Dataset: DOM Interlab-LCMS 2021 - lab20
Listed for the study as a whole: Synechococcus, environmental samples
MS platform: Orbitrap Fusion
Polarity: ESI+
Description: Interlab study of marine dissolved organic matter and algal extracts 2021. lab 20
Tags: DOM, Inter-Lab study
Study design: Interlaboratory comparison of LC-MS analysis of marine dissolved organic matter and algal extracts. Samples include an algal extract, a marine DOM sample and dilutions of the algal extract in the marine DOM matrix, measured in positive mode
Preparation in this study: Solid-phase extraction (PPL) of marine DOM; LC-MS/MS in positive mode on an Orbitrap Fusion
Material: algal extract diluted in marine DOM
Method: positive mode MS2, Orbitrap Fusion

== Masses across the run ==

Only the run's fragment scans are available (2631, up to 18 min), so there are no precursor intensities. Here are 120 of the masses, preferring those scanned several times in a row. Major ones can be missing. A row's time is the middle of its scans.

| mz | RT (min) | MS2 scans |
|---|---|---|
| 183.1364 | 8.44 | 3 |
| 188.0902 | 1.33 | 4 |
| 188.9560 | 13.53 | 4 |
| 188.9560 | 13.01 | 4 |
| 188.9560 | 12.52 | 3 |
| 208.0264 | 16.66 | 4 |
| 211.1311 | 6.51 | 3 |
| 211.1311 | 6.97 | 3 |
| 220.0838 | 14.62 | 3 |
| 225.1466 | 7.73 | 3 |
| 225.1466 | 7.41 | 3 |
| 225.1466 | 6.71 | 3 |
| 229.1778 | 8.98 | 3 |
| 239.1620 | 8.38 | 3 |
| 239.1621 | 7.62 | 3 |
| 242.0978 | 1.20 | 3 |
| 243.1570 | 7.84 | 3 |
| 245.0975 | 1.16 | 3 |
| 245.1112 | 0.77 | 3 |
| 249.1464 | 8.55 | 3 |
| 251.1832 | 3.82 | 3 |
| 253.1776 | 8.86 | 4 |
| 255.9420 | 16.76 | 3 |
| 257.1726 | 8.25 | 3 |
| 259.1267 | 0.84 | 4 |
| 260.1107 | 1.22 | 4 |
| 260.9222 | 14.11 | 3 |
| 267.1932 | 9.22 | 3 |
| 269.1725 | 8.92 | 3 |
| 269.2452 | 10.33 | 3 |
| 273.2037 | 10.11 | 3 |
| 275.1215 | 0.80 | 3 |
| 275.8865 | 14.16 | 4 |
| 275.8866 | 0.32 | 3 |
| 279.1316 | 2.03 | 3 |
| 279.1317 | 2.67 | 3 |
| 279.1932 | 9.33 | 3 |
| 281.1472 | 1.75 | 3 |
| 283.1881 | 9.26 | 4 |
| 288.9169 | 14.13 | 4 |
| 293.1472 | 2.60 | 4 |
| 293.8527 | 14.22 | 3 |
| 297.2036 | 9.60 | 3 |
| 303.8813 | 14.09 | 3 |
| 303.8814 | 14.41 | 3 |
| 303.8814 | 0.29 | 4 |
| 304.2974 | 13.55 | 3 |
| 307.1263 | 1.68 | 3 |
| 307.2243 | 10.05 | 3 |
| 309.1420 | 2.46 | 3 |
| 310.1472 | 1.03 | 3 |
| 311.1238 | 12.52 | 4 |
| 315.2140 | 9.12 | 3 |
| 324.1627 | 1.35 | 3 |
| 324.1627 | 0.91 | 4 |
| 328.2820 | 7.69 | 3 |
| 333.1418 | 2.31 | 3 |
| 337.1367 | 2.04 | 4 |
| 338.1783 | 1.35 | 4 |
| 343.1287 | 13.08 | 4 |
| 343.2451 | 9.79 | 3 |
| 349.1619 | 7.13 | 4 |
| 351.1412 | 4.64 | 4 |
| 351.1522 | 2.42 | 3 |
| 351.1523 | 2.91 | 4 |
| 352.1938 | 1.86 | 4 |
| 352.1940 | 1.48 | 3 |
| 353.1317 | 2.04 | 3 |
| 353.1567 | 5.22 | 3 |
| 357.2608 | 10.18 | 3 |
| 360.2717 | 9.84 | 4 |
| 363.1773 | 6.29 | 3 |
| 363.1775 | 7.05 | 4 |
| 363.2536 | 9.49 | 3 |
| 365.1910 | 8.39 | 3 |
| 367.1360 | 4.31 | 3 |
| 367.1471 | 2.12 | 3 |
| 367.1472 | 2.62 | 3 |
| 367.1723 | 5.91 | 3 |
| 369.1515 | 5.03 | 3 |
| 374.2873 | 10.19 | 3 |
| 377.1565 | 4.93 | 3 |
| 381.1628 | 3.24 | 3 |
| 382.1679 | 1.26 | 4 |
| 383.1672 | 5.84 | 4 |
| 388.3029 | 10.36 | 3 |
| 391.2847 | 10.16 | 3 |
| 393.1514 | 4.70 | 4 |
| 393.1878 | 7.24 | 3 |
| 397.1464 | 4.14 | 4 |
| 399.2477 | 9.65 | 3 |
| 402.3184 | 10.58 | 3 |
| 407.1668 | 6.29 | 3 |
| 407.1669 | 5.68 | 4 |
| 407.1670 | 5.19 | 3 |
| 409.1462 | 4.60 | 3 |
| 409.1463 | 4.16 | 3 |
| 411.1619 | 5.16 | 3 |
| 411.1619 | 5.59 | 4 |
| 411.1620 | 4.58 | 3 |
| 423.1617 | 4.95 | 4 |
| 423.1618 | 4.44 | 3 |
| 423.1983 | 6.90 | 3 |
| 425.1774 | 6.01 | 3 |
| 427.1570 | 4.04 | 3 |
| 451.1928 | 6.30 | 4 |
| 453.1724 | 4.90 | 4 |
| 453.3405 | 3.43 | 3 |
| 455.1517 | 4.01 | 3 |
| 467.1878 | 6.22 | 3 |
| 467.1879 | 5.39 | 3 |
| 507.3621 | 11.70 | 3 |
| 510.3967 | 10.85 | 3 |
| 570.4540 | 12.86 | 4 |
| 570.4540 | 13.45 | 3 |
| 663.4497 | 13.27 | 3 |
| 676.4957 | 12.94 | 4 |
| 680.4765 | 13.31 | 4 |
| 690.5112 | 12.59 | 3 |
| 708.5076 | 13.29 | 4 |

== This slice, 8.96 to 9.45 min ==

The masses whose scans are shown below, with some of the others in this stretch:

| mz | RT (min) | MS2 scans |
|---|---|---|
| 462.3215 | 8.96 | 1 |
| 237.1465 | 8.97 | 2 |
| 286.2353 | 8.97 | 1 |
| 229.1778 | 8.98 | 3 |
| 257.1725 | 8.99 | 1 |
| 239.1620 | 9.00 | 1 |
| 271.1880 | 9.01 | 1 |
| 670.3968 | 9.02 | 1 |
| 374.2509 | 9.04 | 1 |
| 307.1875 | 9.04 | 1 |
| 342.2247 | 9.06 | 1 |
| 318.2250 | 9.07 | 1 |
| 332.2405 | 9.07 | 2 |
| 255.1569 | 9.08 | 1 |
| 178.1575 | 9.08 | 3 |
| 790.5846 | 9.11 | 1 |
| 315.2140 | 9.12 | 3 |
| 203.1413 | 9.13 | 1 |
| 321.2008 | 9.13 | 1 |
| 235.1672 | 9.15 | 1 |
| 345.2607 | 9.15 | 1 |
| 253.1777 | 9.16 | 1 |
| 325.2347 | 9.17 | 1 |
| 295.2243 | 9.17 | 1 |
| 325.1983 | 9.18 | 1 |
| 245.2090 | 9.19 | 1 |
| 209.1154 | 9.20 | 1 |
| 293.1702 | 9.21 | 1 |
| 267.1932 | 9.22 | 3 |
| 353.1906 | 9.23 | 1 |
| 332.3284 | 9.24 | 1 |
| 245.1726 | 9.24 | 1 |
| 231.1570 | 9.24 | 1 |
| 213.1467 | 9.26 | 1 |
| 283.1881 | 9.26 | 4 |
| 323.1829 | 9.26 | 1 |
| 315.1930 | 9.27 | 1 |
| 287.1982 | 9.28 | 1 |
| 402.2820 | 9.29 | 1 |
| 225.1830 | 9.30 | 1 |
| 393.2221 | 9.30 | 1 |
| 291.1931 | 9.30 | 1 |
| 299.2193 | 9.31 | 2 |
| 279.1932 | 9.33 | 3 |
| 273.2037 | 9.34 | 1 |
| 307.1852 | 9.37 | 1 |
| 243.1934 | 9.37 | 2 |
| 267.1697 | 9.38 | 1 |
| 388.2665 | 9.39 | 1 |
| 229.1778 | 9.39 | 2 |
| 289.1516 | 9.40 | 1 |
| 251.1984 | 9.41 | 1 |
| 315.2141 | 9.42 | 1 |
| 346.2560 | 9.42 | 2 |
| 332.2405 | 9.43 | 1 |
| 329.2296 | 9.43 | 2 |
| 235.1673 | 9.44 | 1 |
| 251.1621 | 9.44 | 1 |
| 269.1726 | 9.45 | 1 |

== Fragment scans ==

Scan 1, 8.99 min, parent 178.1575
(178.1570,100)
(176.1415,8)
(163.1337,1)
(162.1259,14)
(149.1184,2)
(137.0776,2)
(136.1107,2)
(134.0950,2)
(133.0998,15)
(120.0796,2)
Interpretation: C12H20N+; most likely C12H19N as [M+H]+. No structure assigned. Likely class: Benzene and substituted derivatives.
Structure candidates for C12H19N [M+H]+, most likely first: 0.31 2,6-Diisopropylaniline, CC(C)c1cccc(C(C)C)c1N; 0.69 something else
Annotated peaks: 178.1570 = precursor; 162.1259 = C11H16N+ (loss of CH4); 149.1184 = C10H15N+•; 136.1107 = C9H14N+ (loss of C3H6); 134.0950 = C9H12N+ (loss of C3H8); 133.0998 = C10H13+ (loss of C2H7N); 120.0796 = C8H10N+ (loss of C4H10)

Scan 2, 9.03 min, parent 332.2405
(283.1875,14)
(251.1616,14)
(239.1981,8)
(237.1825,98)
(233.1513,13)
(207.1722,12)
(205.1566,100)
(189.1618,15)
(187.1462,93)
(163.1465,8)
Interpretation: The ion is C17H34NO5+.
Annotated peaks: 283.1875 = C16H27O4+; 251.1616 = C15H23O3+; 239.1981 = C15H27O2+ (loss of C2H7NO3); 237.1825 = C15H25O2+; 233.1513 = C15H21O2+; 207.1722 = C14H23O+; 205.1566 = C14H21O+; 189.1618 = C14H21+; 187.1462 = C14H19+; 163.1465 = C12H19+

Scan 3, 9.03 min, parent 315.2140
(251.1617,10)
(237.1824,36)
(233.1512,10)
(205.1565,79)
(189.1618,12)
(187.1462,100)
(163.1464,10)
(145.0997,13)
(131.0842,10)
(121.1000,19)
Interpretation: C17H31O5+; most likely C17H30O5 as [M+H]+. No structure assigned.
Annotated peaks: 251.1617 = C15H23O3+; 237.1824 = C15H25O2+ (loss of C2H6O3); 233.1512 = C15H21O2+; 205.1565 = C14H21O+; 189.1618 = C14H21+; 187.1462 = C14H19+; 163.1464 = C12H19+ (loss of C5H12O5); 145.0997 = C11H13+; 131.0842 = C10H11+; 121.1000 = C9H13+ (loss of C8H18O5)

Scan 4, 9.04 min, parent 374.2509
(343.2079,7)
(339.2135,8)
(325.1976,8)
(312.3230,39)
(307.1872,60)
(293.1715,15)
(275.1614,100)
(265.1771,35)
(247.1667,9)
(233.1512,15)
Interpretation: C19H36NO6+; most likely C19H32O6 as [M+NH4]+. No structure assigned.
Annotated peaks: 343.2079 = C18H31O6+ (loss of CH5N); 339.2135 = C19H31O5+ (loss of H2O + NH3); 325.1976 = C18H29O5+; 307.1872 = C18H27O4+; 293.1715 = C17H25O4+; 275.1614 = C17H23O3+; 265.1771 = C16H25O3+; 247.1667 = C16H23O2+

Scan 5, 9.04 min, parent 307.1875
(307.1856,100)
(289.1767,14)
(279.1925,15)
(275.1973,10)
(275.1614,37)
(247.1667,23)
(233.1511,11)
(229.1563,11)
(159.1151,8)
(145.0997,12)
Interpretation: The ion is C18H27O4+.
Annotated peaks: 307.1856 = precursor; 289.1767 = C18H25O3+ (loss of H2O); 279.1925 = C17H27O3+ (loss of CO); 275.1614 = C17H23O3+ (loss of CH4O); 247.1667 = C16H23O2+ (loss of C2H4O2); 233.1511 = C15H21O2+ (loss of C3H6O2); 229.1563 = C16H21O+ (loss of C2H6O3); 159.1151 = C12H15+ (loss of C6H12O4); 145.0997 = C11H13+ (loss of C7H14O4)

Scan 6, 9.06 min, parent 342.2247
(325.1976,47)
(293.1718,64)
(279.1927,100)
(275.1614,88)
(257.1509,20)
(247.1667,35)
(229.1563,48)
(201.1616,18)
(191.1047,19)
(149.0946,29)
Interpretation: C18H32NO5+; most likely C18H28O5 as [M+NH4]+. No structure assigned.
Annotated peaks: 325.1976 = C18H29O5+ (loss of NH3); 293.1718 = C17H25O4+; 279.1927 = C17H27O3+ (loss of CH5NO2); 275.1614 = C17H23O3+; 257.1509 = C17H21O2+; 247.1667 = C16H23O2+; 229.1563 = C16H21O+; 201.1616 = C15H21+; 149.0946 = C10H13O+ (loss of C8H19NO4)

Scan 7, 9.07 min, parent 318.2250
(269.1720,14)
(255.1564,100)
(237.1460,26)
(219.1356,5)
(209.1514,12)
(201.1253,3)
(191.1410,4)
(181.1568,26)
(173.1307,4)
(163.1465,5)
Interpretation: C16H32NO5+; most likely C16H28O5 as [M+NH4]+. No structure assigned.
Structure candidates for C16H28O5 [M+NH4]+, most likely first: 0.33 dimethyl 3-oxotetradecanedioate, COC(=O)CCCCCCCCCCC(=O)CC(=O)OC; 0.67 something else
Annotated peaks: 269.1720 = C15H25O4+; 255.1564 = C14H23O4+; 237.1460 = C14H21O3+; 219.1356 = C14H19O2+; 209.1514 = C13H21O2+; 181.1568 = C12H21O+ (loss of C4H11NO4); 173.1307 = C13H17+; 163.1465 = C12H19+

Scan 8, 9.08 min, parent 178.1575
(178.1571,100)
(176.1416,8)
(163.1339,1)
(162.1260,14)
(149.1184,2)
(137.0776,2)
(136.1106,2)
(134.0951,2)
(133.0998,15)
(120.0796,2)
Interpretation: C12H20N+; most likely C12H19N as [M+H]+. No structure assigned.
Structure candidates for C12H19N [M+H]+, most likely first: 0.31 2,6-Diisopropylaniline, CC(C)c1cccc(C(C)C)c1N; 0.69 something else
Annotated peaks: 178.1571 = precursor; 162.1260 = C11H16N+ (loss of CH4); 149.1184 = C10H15N+•; 136.1106 = C9H14N+ (loss of C3H6); 134.0951 = C9H12N+ (loss of C3H8); 133.0998 = C10H13+ (loss of C2H7N); 120.0796 = C8H10N+ (loss of C4H10)

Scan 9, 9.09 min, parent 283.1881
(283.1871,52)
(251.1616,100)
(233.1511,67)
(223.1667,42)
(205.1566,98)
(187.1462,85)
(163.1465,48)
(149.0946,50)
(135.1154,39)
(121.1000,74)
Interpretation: The ion is C16H27O4+.
Annotated peaks: 283.1871 = precursor; 251.1616 = C15H23O3+ (loss of CH4O); 233.1511 = C15H21O2+; 223.1667 = C14H23O2+ (loss of C2H4O2); 205.1566 = C14H21O+ (loss of C2H6O3); 187.1462 = C14H19+; 163.1465 = C12H19+ (loss of C4H8O4); 149.0946 = C10H13O+ (loss of C6H14O3); 135.1154 = C10H15+ (loss of C6H12O4); 121.1000 = C9H13+ (loss of C7H14O4)

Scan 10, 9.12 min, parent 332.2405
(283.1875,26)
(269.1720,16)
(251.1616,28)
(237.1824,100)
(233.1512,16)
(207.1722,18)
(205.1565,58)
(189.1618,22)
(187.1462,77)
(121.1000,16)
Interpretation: Appears at about the same time as scan 3, and the two masses fit one molecule, C17H30O5, as [M+H]+ there and [M+NH4]+ here. The ion is then C17H34NO5+.
Annotated peaks: 283.1875 = C16H27O4+; 269.1720 = C15H25O4+; 251.1616 = C15H23O3+; 237.1824 = C15H25O2+; 233.1512 = C15H21O2+; 207.1722 = C14H23O+; 205.1565 = C14H21O+; 189.1618 = C14H21+; 187.1462 = C14H19+; 121.1000 = C9H13+

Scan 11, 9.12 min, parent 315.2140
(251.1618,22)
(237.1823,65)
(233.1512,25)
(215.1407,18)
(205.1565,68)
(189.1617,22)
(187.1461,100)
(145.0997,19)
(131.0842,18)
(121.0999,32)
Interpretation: C17H31O5+; most likely C17H30O5 as [M+H]+. No structure assigned.
Annotated peaks: 251.1618 = C15H23O3+; 237.1823 = C15H25O2+ (loss of C2H6O3); 233.1512 = C15H21O2+; 215.1407 = C15H19O+; 205.1565 = C14H21O+; 189.1617 = C14H21+; 187.1461 = C14H19+; 145.0997 = C11H13+; 131.0842 = C10H11+; 121.0999 = C9H13+ (loss of C8H18O5)

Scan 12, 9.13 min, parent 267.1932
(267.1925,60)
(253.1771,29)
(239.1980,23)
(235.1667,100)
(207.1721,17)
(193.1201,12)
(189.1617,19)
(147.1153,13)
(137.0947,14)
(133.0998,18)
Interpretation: The ion is C16H27O3+.
Annotated peaks: 267.1925 = precursor; 253.1771 = C15H25O3+ (loss of CH2); 239.1980 = C15H27O2+ (loss of CO); 235.1667 = C15H23O2+ (loss of CH4O); 207.1721 = C14H23O+ (loss of C2H4O2); 193.1201 = C12H17O2+ (loss of C4H10O); 189.1617 = C14H21+ (loss of C2H6O3); 147.1153 = C11H15+ (loss of C5H12O3); 137.0947 = C9H13O+ (loss of C7H14O2); 133.0998 = C10H13+ (loss of C6H14O3)

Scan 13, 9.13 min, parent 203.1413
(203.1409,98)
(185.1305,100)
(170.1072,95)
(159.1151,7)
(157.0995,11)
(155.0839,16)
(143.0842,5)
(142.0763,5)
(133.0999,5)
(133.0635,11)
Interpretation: The ion is C14H19O+.
Annotated peaks: 203.1409 = precursor; 185.1305 = C14H17+ (loss of H2O); 170.1072 = C13H14+•; 159.1151 = C12H15+ (loss of C2H4O); 157.0995 = C12H13+ (loss of C2H6O); 155.0839 = C12H11+; 143.0842 = C11H11+ (loss of C3H8O); 133.0999 = C10H13+ (loss of C4H6O); 133.0635 = C9H9O+ (loss of C5H10)

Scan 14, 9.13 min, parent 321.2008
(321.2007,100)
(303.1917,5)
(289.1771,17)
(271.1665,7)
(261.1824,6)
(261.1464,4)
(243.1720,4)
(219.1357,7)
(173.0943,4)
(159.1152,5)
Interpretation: The ion is C17H30NaO4+. This ion alone may not settle the call.
Annotated peaks: 321.2007 = precursor; 261.1824 = C17H25O2+; 243.1720 = C17H23O+; 219.1357 = C14H19O2+; 173.0943 = C12H13O+; 159.1152 = C12H15+

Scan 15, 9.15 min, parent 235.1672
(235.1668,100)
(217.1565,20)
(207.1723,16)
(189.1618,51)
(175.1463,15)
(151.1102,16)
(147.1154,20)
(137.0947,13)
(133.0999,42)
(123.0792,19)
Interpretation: The ion is C15H23O2+.
Annotated peaks: 235.1668 = precursor; 217.1565 = C15H21O+ (loss of H2O); 207.1723 = C14H23O+ (loss of CO); 189.1618 = C14H21+ (loss of CH2O2); 175.1463 = C13H19+ (loss of C2H4O2); 151.1102 = C10H15O+ (loss of C5H8O); 147.1154 = C11H15+ (loss of C4H8O2); 137.0947 = C9H13O+ (loss of C6H10O); 133.0999 = C10H13+ (loss of C5H10O2); 123.0792 = C8H11O+ (loss of C7H12O)

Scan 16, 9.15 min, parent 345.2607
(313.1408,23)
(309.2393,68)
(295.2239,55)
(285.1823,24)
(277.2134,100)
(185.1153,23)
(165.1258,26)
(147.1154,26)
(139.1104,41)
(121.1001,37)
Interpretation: C19H37O5+; most likely C19H36O5 as [M+H]+. No structure assigned.
Annotated peaks: 309.2393 = C19H33O3+ (loss of 2 H2O); 295.2239 = C18H31O3+; 277.2134 = C18H29O2+; 185.1153 = C10H17O3+ (loss of C9H20O2); 165.1258 = C11H17O+; 147.1154 = C11H15+; 139.1104 = C9H15O+; 121.1001 = C9H13+

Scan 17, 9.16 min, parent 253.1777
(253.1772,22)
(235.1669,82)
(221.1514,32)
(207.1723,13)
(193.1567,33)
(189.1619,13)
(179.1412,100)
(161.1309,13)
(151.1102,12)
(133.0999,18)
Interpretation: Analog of Terrecyclic Acid (C=C1C(=O)CC2C3CCC(C(=O)O)C12CC3(C)C); mass difference +4.0313, +H4. Formula C15H24O3, [M+H]+. The formula is firmer than the structure.
Annotated peaks: 253.1772 = precursor; 235.1669 = C15H23O2+ (loss of H2O); 221.1514 = C14H21O2+ (loss of CH4O); 207.1723 = C14H23O+ (loss of CH2O2); 193.1567 = C13H21O+ (loss of C2H4O2); 189.1619 = C14H21+ (loss of CH2O2 + H2O); 179.1412 = C12H19O+ (loss of C3H6O2); 161.1309 = C12H17+ (loss of C3H8O3); 151.1102 = C10H15O+ (loss of C5H10O2); 133.0999 = C10H13+ (loss of C5H12O3)

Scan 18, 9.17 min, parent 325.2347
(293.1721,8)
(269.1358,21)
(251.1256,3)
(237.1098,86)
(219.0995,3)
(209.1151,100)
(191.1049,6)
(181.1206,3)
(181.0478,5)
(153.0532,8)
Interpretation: The ion is C19H33O4+. This scan alone may not settle the call. Much of the strong signal is not assigned to this ion.

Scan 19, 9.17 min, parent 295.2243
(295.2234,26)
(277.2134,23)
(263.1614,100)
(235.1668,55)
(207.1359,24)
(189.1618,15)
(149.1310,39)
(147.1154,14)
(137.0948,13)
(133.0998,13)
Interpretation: The ion is C18H31O3+.
Annotated peaks: 295.2234 = precursor; 277.2134 = C18H29O2+ (loss of H2O); 235.1668 = C15H23O2+ (loss of C3H8O); 207.1359 = C13H19O2+ (loss of C5H12O); 189.1618 = C14H21+ (loss of C4H10O3); 149.1310 = C11H17+ (loss of C7H14O3); 147.1154 = C11H15+ (loss of C7H16O3); 137.0948 = C9H13O+ (loss of C9H18O2); 133.0998 = C10H13+ (loss of C8H18O3)

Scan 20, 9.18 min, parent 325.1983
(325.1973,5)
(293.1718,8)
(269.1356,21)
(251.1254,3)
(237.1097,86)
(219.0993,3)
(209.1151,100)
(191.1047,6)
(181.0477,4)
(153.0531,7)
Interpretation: Ion formula probably C18H29O5+.
Annotated peaks: 325.1973 = precursor; 293.1718 = C17H25O4+ (loss of CH4O); 269.1356 = C14H21O5+ (loss of C4H8); 237.1097 = C13H17O4+ (loss of C5H12O); 209.1151 = C12H17O3+ (loss of C6H12O2); 191.1047 = C12H15O2+ (loss of C6H14O3); 181.0477 = C9H9O4+ (loss of C9H20O); 153.0531 = C8H9O3+ (loss of C10H20O2)

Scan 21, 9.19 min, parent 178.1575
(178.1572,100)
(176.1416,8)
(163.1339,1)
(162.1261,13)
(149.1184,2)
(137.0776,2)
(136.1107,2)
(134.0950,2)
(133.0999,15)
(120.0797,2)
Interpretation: C12H20N+; most likely C12H19N as [M+H]+. No structure assigned.
Structure candidates for C12H19N [M+H]+, most likely first: 0.31 2,6-Diisopropylaniline, CC(C)c1cccc(C(C)C)c1N; 0.69 something else
Annotated peaks: 178.1572 = precursor; 162.1261 = C11H16N+ (loss of CH4); 149.1184 = C10H15N+•; 136.1107 = C9H14N+ (loss of C3H6); 134.0950 = C9H12N+ (loss of C3H8); 133.0999 = C10H13+ (loss of C2H7N); 120.0797 = C8H10N+ (loss of C4H10)

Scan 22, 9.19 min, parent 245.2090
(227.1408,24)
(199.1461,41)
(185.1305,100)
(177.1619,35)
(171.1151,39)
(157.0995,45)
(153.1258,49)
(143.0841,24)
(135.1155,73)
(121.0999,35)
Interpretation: C14H29O3+; most likely C14H28O3 as [M+H]+. No structure assigned. Much of the strong signal is not assigned to this ion.

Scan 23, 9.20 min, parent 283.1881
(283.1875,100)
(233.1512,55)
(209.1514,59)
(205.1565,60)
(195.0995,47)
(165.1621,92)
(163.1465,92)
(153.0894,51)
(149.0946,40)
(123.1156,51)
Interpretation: Ion formula probably C16H27O4+.
Annotated peaks: 283.1875 = precursor; 233.1512 = C15H21O2+; 209.1514 = C13H21O2+ (loss of C3H6O2); 205.1565 = C14H21O+ (loss of C2H6O3); 195.0995 = C11H15O3+ (loss of C5H12O); 165.1621 = C12H21+ (loss of C4H6O4); 163.1465 = C12H19+ (loss of C4H8O4); 153.0894 = C9H13O2+ (loss of C7H14O2); 149.0946 = C10H13O+ (loss of C6H14O3); 123.1156 = C9H15+ (loss of C7H12O4)

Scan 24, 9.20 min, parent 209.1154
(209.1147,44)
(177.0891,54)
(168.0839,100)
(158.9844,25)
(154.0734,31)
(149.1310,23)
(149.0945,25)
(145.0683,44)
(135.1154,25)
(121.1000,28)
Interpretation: Ion formula probably C12H17O3+.

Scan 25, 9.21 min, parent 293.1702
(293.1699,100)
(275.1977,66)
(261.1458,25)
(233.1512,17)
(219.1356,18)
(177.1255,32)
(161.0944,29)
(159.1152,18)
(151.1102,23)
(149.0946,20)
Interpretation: C15H26NaO4+; most likely C15H26O4 as [M+Na]+. No structure assigned. This ion alone may not settle the call.
Annotated peaks: 293.1699 = precursor; 233.1512 = C15H21O2+; 219.1356 = C14H19O2+; 177.1255 = C12H17O+; 161.0944 = C11H13O+; 159.1152 = C12H15+; 151.1102 = C10H15O+ (loss of C5H11NaO3); 149.0946 = C10H13O+

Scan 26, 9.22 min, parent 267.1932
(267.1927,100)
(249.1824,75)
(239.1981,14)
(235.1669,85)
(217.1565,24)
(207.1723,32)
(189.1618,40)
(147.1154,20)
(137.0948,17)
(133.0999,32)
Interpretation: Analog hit: Methyl jasmonate | CCC=CCC1C(=O)CCC1CC(=O)OC | [M+H]+ | delta +42.0470 | +C3H6. So [M+H]+ of C16H26O3. The formula is firmer than the structure.
Annotated peaks: 267.1927 = precursor; 249.1824 = C16H25O2+ (loss of H2O); 235.1669 = C15H23O2+ (loss of CH4O); 217.1565 = C15H21O+; 207.1723 = C14H23O+ (loss of C2H4O2); 189.1618 = C14H21+ (loss of C2H6O3); 147.1154 = C11H15+ (loss of C5H12O3); 137.0948 = C9H13O+ (loss of C7H14O2); 133.0999 = C10H13+ (loss of C6H14O3)

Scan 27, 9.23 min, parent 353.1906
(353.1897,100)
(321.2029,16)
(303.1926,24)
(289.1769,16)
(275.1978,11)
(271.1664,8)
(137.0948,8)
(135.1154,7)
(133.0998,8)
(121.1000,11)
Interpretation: Ion formula probably C17H30NaO6+. This ion alone may not settle the call.
Annotated peaks: 353.1897 = precursor; 137.0948 = C9H13O+; 135.1154 = C10H15+; 133.0998 = C10H13+; 121.1000 = C9H13+

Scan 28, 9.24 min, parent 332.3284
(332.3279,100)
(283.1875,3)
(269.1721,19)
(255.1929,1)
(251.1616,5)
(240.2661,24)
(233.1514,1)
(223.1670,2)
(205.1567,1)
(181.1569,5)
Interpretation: Likely Benzyl-dimethyl-tetradecylammonium, CCCCCCCCCCCCCC[N+](C)(C)Cc1ccccc1 or a close isomer (C23H42N, [M]+).

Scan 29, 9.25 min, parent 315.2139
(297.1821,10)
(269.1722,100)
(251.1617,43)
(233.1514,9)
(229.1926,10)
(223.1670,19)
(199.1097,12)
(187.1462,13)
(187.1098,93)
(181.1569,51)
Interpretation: C17H31O5+; most likely C17H30O5 as [M+H]+. No structure assigned.
Annotated peaks: 269.1722 = C15H25O4+ (loss of C2H6O); 251.1617 = C15H23O3+; 233.1514 = C15H21O2+; 223.1670 = C14H23O2+ (loss of C3H8O3); 199.1097 = C14H15O+; 187.1462 = C14H19+; 181.1569 = C12H21O+ (loss of C5H10O4)

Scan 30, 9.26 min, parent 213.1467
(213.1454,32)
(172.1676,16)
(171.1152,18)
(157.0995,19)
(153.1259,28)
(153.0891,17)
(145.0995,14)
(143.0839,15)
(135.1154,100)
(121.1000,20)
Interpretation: C12H21O3+; most likely C12H20O3 as [M+H]+. No structure assigned.
Annotated peaks: 213.1454 = precursor; 153.1259 = C10H17O+ (loss of C2H4O2); 153.0891 = C9H13O2+ (loss of C3H8O); 145.0995 = C11H13+; 143.0839 = C11H11+; 135.1154 = C10H15+ (loss of C2H6O3); 121.1000 = C9H13+ (loss of C3H8O3)

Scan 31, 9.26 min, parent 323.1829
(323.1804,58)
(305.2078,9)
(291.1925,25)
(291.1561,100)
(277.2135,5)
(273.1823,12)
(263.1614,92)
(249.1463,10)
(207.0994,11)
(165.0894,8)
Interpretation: C18H27O5+; most likely C18H26O5 as [M+H]+. No structure assigned.
Annotated peaks: 323.1804 = precursor; 291.1561 = C17H23O4+ (loss of CH4O); 263.1614 = C16H23O3+ (loss of C2H4O2); 249.1463 = C15H21O3+ (loss of C3H6O2); 207.0994 = C12H15O3+ (loss of C6H12O2); 165.0894 = C10H13O2+ (loss of C8H14O3)

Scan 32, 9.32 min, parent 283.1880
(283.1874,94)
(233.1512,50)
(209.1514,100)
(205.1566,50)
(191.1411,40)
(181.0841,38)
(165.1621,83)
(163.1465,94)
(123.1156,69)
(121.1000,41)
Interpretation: C16H27O4+; most likely C16H26O4 as [M+H]+. No structure assigned.
Annotated peaks: 283.1874 = precursor; 233.1512 = C15H21O2+; 209.1514 = C13H21O2+ (loss of C3H6O2); 205.1566 = C14H21O+ (loss of C2H6O3); 191.1411 = C13H19O+ (loss of C3H8O3); 181.0841 = C10H13O3+ (loss of C6H14O); 165.1621 = C12H21+ (loss of C4H6O4); 163.1465 = C12H19+ (loss of C4H8O4); 123.1156 = C9H15+ (loss of C7H12O4); 121.1000 = C9H13+ (loss of C7H14O4)

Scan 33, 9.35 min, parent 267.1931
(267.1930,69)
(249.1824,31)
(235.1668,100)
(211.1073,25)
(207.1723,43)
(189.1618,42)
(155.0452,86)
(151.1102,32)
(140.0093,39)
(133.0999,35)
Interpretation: The ion is C16H27O3+.
Annotated peaks: 267.1930 = precursor; 249.1824 = C16H25O2+ (loss of H2O); 235.1668 = C15H23O2+ (loss of CH4O); 207.1723 = C14H23O+ (loss of C2H4O2); 189.1618 = C14H21+ (loss of C2H6O3); 151.1102 = C10H15O+ (loss of C6H12O2); 133.0999 = C10H13+ (loss of C6H14O3)

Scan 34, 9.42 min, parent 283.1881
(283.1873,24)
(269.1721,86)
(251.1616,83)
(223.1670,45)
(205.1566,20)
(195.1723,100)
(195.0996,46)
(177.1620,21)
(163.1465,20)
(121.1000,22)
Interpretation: The ion is C16H27O4+.
Annotated peaks: 283.1873 = precursor; 269.1721 = C15H25O4+ (loss of CH2); 251.1616 = C15H23O3+ (loss of CH4O); 223.1670 = C14H23O2+ (loss of C2H4O2); 205.1566 = C14H21O+ (loss of C2H6O3); 195.1723 = C13H23O+ (loss of C3H4O3); 195.0996 = C11H15O3+ (loss of C5H12O); 177.1620 = C13H21+ (loss of C3H6O4); 163.1465 = C12H19+ (loss of C4H8O4); 121.1000 = C9H13+ (loss of C7H14O4)

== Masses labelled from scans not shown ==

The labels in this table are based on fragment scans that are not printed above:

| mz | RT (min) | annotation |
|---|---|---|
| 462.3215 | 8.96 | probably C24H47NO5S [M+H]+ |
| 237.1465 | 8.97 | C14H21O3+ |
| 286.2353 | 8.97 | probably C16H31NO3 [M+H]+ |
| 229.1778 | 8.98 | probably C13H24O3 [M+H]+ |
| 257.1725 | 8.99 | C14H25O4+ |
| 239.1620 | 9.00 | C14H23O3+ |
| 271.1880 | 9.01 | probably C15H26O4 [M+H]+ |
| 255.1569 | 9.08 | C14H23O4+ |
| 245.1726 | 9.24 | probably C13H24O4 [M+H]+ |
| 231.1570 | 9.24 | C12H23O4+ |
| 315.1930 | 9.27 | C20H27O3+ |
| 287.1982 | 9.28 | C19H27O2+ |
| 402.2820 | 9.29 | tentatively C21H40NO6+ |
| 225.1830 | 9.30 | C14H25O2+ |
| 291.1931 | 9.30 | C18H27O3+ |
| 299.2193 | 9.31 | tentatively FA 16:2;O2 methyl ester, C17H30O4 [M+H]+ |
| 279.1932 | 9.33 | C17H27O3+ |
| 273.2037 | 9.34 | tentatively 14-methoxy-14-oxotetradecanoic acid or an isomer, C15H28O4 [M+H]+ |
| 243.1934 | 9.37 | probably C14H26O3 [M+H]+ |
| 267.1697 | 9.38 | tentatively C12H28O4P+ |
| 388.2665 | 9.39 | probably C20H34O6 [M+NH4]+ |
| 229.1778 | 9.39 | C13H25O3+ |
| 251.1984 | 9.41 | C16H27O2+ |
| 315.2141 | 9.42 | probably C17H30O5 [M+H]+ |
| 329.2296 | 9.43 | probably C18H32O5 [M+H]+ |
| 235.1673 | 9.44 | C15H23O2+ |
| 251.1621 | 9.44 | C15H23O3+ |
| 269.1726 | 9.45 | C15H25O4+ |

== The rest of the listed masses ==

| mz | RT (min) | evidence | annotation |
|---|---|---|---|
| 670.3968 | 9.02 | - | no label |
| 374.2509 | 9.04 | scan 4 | probably C19H32O6 [M+NH4]+ |
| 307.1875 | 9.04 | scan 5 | C18H27O4+ |
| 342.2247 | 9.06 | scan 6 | probably C18H28O5 [M+NH4]+ |
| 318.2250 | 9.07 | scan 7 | probably C16H28O5 [M+NH4]+ |
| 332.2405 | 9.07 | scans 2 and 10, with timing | probably [M+NH4]+ of the molecule that gives 315.2140 (C17H30O5) |
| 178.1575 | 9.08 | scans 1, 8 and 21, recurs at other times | probably C12H19N [M+H]+ (perhaps background, or a peak's tail) |
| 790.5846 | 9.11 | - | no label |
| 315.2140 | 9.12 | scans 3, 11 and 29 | probably C17H30O5 [M+H]+ |
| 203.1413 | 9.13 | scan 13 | C14H19O+ |
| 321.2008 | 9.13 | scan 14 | probably C17H30NaO4+ |
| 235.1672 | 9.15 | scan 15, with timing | probably [M+H-H2O]+ of the molecule that gives 253.1777 (C15H24O3) |
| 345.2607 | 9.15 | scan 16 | probably C19H36O5 [M+H]+ |
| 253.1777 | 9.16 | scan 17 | probably C15H24O3 [M+H]+ |
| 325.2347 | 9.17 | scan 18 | probably C19H33O4+ (the spectrum may be mixed) |
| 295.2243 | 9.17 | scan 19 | C18H31O3+ |
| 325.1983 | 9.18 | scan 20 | tentatively C18H29O5+ |
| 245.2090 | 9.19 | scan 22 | probably C14H28O3 [M+H]+ (the spectrum may be mixed) |
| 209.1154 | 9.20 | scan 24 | tentatively C12H17O3+ |
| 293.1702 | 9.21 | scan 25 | probably C15H26O4 [M+Na]+ |
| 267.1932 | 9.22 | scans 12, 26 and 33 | probably C16H26O3 [M+H]+ |
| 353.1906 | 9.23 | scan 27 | tentatively C17H30NaO6+ |
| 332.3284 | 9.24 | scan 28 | likely Benzyl-dimethyl-tetradecylammonium or an isomer, C23H42N [M]+, usually a lab contaminant |
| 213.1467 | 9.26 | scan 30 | probably C12H20O3 [M+H]+ |
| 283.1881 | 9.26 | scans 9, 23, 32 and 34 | probably C16H26O4 [M+H]+ |
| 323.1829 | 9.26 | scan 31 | probably C18H26O5 [M+H]+ |
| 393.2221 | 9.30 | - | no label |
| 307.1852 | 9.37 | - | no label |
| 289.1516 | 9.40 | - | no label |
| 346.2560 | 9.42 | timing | probably [M+NH4]+ of the molecule that gives 329.2296 (C18H32O5) |
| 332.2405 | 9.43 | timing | probably [M+NH4]+ of the molecule that gives 315.2141 (C17H30O5) |

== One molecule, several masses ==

- At 9.12 min, 2 masses probably come from one molecule, C17H30O5: 315.2140 [M+H]+ and 332.2405 [M+NH4]+.
- At 9.16 min, 2 masses probably come from one molecule, C15H24O3: 253.1777 [M+H]+ and 235.1672 [M+H-H2O]+.
- At 9.42 min, 2 masses probably come from one molecule, C17H30O5: 315.2141 [M+H]+ and 332.2405 [M+NH4]+.
- At 9.43 min, 2 masses probably come from one molecule, C18H32O5: 329.2296 [M+H]+ and 346.2560 [M+NH4]+.